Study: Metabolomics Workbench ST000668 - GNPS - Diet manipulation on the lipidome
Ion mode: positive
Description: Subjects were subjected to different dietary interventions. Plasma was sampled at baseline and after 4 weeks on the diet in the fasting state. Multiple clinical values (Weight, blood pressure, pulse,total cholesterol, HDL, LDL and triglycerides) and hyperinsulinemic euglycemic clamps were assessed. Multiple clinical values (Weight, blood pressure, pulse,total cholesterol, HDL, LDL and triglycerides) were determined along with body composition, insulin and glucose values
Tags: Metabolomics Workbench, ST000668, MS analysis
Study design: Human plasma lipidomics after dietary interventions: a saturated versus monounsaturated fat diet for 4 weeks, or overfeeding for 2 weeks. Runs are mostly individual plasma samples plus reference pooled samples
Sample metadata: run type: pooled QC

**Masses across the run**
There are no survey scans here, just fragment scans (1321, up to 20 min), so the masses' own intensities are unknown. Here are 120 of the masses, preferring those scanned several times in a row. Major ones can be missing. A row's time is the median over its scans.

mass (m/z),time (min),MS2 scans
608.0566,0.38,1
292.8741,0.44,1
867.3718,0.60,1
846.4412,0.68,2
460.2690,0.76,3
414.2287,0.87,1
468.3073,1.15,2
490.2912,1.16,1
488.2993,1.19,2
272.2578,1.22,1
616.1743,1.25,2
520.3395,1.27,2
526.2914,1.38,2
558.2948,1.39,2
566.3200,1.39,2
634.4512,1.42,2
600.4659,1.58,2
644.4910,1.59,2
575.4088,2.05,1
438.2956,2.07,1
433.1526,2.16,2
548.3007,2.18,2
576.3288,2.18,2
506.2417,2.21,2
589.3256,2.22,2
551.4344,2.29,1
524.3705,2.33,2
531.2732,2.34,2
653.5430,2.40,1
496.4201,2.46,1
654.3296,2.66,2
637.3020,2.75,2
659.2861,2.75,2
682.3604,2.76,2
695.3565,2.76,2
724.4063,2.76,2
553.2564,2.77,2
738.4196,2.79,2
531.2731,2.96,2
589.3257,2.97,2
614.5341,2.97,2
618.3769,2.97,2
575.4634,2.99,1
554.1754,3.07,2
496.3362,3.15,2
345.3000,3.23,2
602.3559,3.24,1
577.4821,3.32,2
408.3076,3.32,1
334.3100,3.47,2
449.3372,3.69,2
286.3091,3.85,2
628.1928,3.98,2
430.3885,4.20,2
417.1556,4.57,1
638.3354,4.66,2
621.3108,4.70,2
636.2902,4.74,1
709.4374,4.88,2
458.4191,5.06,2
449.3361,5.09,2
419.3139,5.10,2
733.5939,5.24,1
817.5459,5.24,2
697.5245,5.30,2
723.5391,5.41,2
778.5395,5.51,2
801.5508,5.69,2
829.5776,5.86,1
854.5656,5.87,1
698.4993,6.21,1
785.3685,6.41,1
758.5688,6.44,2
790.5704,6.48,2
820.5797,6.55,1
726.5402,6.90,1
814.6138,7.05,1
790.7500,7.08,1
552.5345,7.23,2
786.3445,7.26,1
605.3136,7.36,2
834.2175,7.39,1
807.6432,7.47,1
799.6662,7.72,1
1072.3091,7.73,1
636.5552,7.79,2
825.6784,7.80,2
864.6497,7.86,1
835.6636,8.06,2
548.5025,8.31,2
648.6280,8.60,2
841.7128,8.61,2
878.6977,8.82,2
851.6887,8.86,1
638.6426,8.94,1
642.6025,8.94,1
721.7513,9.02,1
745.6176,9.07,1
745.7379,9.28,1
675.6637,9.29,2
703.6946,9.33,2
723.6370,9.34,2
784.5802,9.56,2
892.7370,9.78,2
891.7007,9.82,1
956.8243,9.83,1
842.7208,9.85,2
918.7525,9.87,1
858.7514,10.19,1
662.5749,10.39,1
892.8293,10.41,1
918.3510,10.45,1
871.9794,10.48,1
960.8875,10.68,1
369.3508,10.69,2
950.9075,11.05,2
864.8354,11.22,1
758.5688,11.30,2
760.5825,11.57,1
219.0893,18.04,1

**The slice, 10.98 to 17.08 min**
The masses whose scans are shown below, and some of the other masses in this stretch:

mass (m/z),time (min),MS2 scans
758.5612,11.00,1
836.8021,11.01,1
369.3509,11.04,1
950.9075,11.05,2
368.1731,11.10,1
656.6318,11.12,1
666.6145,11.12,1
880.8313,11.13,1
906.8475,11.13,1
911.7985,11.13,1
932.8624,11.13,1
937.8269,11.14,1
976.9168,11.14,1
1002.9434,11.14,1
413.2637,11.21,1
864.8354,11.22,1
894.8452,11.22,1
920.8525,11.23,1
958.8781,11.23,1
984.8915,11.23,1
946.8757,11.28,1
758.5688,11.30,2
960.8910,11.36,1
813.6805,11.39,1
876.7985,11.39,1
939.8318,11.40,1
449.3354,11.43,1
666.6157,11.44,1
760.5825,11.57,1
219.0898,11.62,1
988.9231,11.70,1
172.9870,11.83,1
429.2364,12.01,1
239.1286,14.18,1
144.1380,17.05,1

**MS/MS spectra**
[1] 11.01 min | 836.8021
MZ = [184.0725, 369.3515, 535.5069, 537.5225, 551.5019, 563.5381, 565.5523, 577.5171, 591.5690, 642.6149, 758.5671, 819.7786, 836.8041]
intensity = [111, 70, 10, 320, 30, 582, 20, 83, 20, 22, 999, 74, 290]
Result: The ion is C53H106NO5+. Likely class: Glycerolipids. This scan alone may not settle the call.
Peak assignments:
- 369.3515: C27H45+
- 537.5225: C35H69O3+
- 563.5381: C37H71O3+
- 819.7786: C53H103O5+ (loss of NH3)
- 836.8041: C53H106NO5+ (precursor)

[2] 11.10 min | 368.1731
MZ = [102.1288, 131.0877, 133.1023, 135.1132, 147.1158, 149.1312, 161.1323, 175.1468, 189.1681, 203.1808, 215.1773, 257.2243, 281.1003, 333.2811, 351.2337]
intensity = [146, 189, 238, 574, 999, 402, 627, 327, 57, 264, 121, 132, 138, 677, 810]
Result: Low-mass fragments fit 161.1323 C12H17+, 102.1288 C6H16N+.

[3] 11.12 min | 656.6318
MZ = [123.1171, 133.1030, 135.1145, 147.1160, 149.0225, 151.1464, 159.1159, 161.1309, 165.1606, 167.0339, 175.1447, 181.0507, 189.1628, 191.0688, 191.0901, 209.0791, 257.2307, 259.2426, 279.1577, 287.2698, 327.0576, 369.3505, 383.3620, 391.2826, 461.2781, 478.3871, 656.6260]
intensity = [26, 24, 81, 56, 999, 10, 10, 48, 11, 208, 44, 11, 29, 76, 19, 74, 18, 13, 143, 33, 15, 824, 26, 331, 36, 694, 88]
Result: [M+NH4]+ of CE 17:0, C44H78O2 (rule-based lipid annotation).
Peak assignments:
- 147.1160: C11H15+
- 369.3505: C27H45+
- 656.6260: C44H82NO2+ (precursor)

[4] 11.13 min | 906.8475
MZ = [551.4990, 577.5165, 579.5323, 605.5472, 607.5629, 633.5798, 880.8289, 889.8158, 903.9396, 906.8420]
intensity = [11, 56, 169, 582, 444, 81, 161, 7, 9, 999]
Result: The ion is C57H112NO6+. Likely class: Glycerolipids.
Peak assignments:
- 577.5165: C37H69O4+
- 579.5323: C37H71O4+
- 605.5472: C39H73O4+
- 607.5629: C39H75O4+
- 633.5798: C41H77O4+
- 880.8289: C55H110NO6+ (loss of C2H2)
- 906.8420: C57H112NO6+ (precursor)

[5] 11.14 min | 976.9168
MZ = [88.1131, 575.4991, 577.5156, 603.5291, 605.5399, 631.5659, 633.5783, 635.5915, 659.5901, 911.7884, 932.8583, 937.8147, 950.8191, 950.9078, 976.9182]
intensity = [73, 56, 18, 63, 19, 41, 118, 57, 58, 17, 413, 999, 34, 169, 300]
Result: Best ion formula, uncertain: C62H122NO6+. This scan alone may not settle the call.

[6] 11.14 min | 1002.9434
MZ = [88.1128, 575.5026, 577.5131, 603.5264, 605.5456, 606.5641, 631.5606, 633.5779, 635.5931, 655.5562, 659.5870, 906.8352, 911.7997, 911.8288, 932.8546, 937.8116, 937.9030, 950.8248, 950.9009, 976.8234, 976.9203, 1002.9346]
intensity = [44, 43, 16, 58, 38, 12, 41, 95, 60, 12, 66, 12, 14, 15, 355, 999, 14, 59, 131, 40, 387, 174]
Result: Best ion formula, uncertain: C64H124NO6+. Much of the strong signal is not assigned to this ion.

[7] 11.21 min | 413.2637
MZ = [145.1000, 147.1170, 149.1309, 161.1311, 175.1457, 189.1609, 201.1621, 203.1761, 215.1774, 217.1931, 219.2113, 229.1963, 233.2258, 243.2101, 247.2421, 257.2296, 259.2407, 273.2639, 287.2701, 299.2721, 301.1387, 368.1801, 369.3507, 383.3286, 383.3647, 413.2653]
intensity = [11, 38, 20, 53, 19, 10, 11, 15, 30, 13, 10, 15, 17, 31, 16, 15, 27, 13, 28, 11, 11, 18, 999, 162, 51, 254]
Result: Ion C24H38NaO4+, likely [M+Na]+ of C24H38O4; structure open. Much of the strong signal is not assigned to this ion.

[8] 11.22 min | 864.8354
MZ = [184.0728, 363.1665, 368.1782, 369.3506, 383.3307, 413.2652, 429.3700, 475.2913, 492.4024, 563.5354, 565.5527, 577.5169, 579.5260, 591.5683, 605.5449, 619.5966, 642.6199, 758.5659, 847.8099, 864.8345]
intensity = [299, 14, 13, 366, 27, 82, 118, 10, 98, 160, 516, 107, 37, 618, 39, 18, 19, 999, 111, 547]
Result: The ion is C55H110NO5+. Likely class: Glycerolipids.
Peak assignments:
- 369.3506: C27H45+
- 429.3700: C29H49O2+
- 563.5354: C37H71O3+
- 565.5527: C37H73O3+
- 591.5683: C39H75O3+
- 847.8099: C55H107O5+ (loss of NH3)
- 864.8345: C55H110NO5+ (precursor)

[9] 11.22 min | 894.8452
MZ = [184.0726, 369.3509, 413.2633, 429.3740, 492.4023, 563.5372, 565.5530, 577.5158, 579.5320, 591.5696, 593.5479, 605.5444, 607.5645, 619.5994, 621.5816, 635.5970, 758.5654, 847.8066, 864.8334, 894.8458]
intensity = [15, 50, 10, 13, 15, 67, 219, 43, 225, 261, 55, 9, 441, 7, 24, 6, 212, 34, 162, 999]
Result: The ion is C56H112NO6+. Likely class: Glycerolipids.
Peak assignments:
- 369.3509: C27H45+
- 563.5372: C37H71O3+
- 565.5530: C37H73O3+
- 579.5320: C37H71O4+
- 591.5696: C39H75O3+
- 593.5479: C38H73O4+
- 607.5645: C39H75O4+
- 621.5816: C40H77O4+
- 847.8066: C55H107O5+ (loss of CH5NO)
- 864.8334: C55H110NO5+ (loss of CH2O)
- 894.8458: C56H112NO6+ (precursor)

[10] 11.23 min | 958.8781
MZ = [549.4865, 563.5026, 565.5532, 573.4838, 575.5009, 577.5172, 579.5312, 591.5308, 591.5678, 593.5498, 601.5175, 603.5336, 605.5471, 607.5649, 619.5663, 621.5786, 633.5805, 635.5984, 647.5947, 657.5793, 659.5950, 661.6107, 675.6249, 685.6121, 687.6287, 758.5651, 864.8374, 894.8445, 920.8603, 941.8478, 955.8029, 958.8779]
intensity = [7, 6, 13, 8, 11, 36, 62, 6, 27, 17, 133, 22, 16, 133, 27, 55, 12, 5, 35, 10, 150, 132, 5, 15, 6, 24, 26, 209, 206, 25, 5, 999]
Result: The ion is C61H116NO6+. Likely class: Glycerolipids.
Peak assignments:
- 565.5532: C37H73O3+
- 575.5009: C37H67O4+
- 577.5172: C37H69O4+
- 579.5312: C37H71O4+
- 591.5678: C39H75O3+
- 593.5498: C38H73O4+
- 601.5175: C39H69O4+
- 603.5336: C39H71O4+
- 605.5471: C39H73O4+
- 607.5649: C39H75O4+
- 619.5663: C40H75O4+
- 621.5786: C40H77O4+
- 633.5805: C41H77O4+
- 647.5947: C42H79O4+
- 657.5793: C43H77O4+
- 659.5950: C43H79O4+
- 661.6107: C43H81O4+
- 685.6121: C45H81O4+
- 864.8374: C55H110NO5+ (loss of C6H6O)
- 894.8445: C56H112NO6+ (loss of C5H4)
- 920.8603: C58H114NO6+ (loss of C3H2)
- 941.8478: C61H113O6+ (loss of NH3)
- 958.8779: C61H116NO6+ (precursor)

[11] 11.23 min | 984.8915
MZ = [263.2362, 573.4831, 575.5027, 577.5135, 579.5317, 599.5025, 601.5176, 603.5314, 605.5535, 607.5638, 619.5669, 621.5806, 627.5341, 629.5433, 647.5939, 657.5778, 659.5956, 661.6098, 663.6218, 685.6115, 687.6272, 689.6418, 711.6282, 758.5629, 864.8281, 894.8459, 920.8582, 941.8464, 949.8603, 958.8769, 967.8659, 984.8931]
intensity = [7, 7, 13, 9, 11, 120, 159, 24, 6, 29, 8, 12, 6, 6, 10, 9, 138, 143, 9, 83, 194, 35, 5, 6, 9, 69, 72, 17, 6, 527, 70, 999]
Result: The ion is C63H118NO6+. Likely class: Glycerolipids.
Peak assignments:
- 599.5025: C39H67O4+
- 601.5176: C39H69O4+
- 603.5314: C39H71O4+
- 607.5638: C39H75O4+
- 659.5956: C43H79O4+
- 661.6098: C43H81O4+
- 685.6115: C45H81O4+
- 687.6272: C45H83O4+
- 689.6418: C45H85O4+
- 920.8582: C58H114NO6+ (loss of C5H4)
- 958.8769: C61H116NO6+ (loss of C2H2)
- 967.8659: C63H115O6+ (loss of NH3)
- 984.8931: C63H118NO6+ (precursor)

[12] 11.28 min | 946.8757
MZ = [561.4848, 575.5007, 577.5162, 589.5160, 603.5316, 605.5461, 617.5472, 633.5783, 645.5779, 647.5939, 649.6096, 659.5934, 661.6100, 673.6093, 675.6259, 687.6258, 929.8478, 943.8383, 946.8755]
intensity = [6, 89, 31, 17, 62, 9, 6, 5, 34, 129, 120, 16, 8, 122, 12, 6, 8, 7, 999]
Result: triacylglycerol; TG 57:2; C60H112O6; [M+NH4]+.
Peak assignments:
- 561.4848: C36H65O4+
- 575.5007: C37H67O4+
- 577.5162: C37H69O4+
- 589.5160: C38H69O4+
- 603.5316: C39H71O4+
- 605.5461: C39H73O4+
- 617.5472: C40H73O4+
- 633.5783: C41H77O4+
- 645.5779: C42H77O4+
- 647.5939: C42H79O4+
- 649.6096: C42H81O4+
- 659.5934: C43H79O4+
- 661.6100: C43H81O4+
- 673.6093: C44H81O4+
- 675.6259: C44H83O4+
- 687.6258: C45H83O4+
- 929.8478: C60H113O6+ (loss of NH3)
- 946.8755: C60H116NO6+ (precursor)

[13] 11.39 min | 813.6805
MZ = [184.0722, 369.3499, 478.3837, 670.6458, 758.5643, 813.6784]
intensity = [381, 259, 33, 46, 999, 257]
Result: Best ion formula, uncertain: C47H94N2O6P+. Much of the strong signal is not assigned to this ion.

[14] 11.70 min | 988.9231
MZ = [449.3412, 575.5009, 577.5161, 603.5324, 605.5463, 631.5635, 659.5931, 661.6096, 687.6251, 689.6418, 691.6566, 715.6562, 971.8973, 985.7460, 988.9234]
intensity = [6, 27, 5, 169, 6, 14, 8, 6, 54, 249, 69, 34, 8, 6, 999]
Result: Level 3: TG 60:2 | C63H118O6 | [M+NH4]+.
Peak assignments:
- 575.5009: C37H67O4+
- 603.5324: C39H71O4+
- 631.5635: C41H75O4+
- 687.6251: C45H83O4+
- 689.6418: C45H85O4+
- 691.6566: C45H87O4+
- 715.6562: C47H87O4+
- 988.9234: C63H122NO6+ (precursor)

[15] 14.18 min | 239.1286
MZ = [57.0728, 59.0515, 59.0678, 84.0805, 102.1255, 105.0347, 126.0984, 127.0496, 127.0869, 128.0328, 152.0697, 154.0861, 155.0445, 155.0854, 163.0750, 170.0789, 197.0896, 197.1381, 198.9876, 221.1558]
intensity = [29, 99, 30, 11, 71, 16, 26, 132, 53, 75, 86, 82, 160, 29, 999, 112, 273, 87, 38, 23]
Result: No annotation.

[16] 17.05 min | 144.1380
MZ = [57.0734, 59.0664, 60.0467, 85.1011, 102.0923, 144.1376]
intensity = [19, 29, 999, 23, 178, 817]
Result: Ion C8H18NO+, likely [M+H]+ of C8H17NO; structure open.

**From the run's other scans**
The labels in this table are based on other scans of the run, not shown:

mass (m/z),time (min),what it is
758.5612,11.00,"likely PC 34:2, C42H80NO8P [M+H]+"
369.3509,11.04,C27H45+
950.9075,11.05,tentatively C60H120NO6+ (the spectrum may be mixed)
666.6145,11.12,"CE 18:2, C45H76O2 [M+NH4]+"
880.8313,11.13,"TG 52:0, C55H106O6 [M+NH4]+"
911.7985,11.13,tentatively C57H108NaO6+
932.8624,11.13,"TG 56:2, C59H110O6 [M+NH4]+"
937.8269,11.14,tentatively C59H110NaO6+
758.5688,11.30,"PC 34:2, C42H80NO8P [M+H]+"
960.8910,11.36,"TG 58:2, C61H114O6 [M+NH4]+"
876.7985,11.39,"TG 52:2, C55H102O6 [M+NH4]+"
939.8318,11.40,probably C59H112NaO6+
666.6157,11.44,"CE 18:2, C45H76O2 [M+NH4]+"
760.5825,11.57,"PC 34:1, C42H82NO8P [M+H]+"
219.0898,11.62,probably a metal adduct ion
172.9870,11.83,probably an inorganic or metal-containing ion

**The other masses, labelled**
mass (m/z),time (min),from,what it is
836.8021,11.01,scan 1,probably C53H106NO5+
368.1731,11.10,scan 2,not assigned
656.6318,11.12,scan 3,"CE 17:0, C44H78O2 [M+NH4]+"
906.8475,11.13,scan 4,C57H112NO6+
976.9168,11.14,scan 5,tentatively C62H122NO6+
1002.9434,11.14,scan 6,tentatively C64H124NO6+ (the spectrum may be mixed)
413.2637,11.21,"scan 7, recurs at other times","probably C24H38O4 [M+Na]+ (the spectrum may be mixed) (perhaps background, or a peak's tail)"
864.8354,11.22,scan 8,C55H110NO5+
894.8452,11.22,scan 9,C56H112NO6+
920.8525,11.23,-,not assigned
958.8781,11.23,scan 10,C61H116NO6+
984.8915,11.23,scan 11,C63H118NO6+
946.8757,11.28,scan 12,"TG 57:2, C60H112O6 [M+NH4]+"
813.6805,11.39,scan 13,tentatively C47H94N2O6P+ (the spectrum may be mixed)
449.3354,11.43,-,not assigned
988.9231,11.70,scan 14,"TG 60:2, C63H118O6 [M+NH4]+"
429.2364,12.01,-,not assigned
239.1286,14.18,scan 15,not assigned
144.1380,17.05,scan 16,probably C8H17NO [M+H]+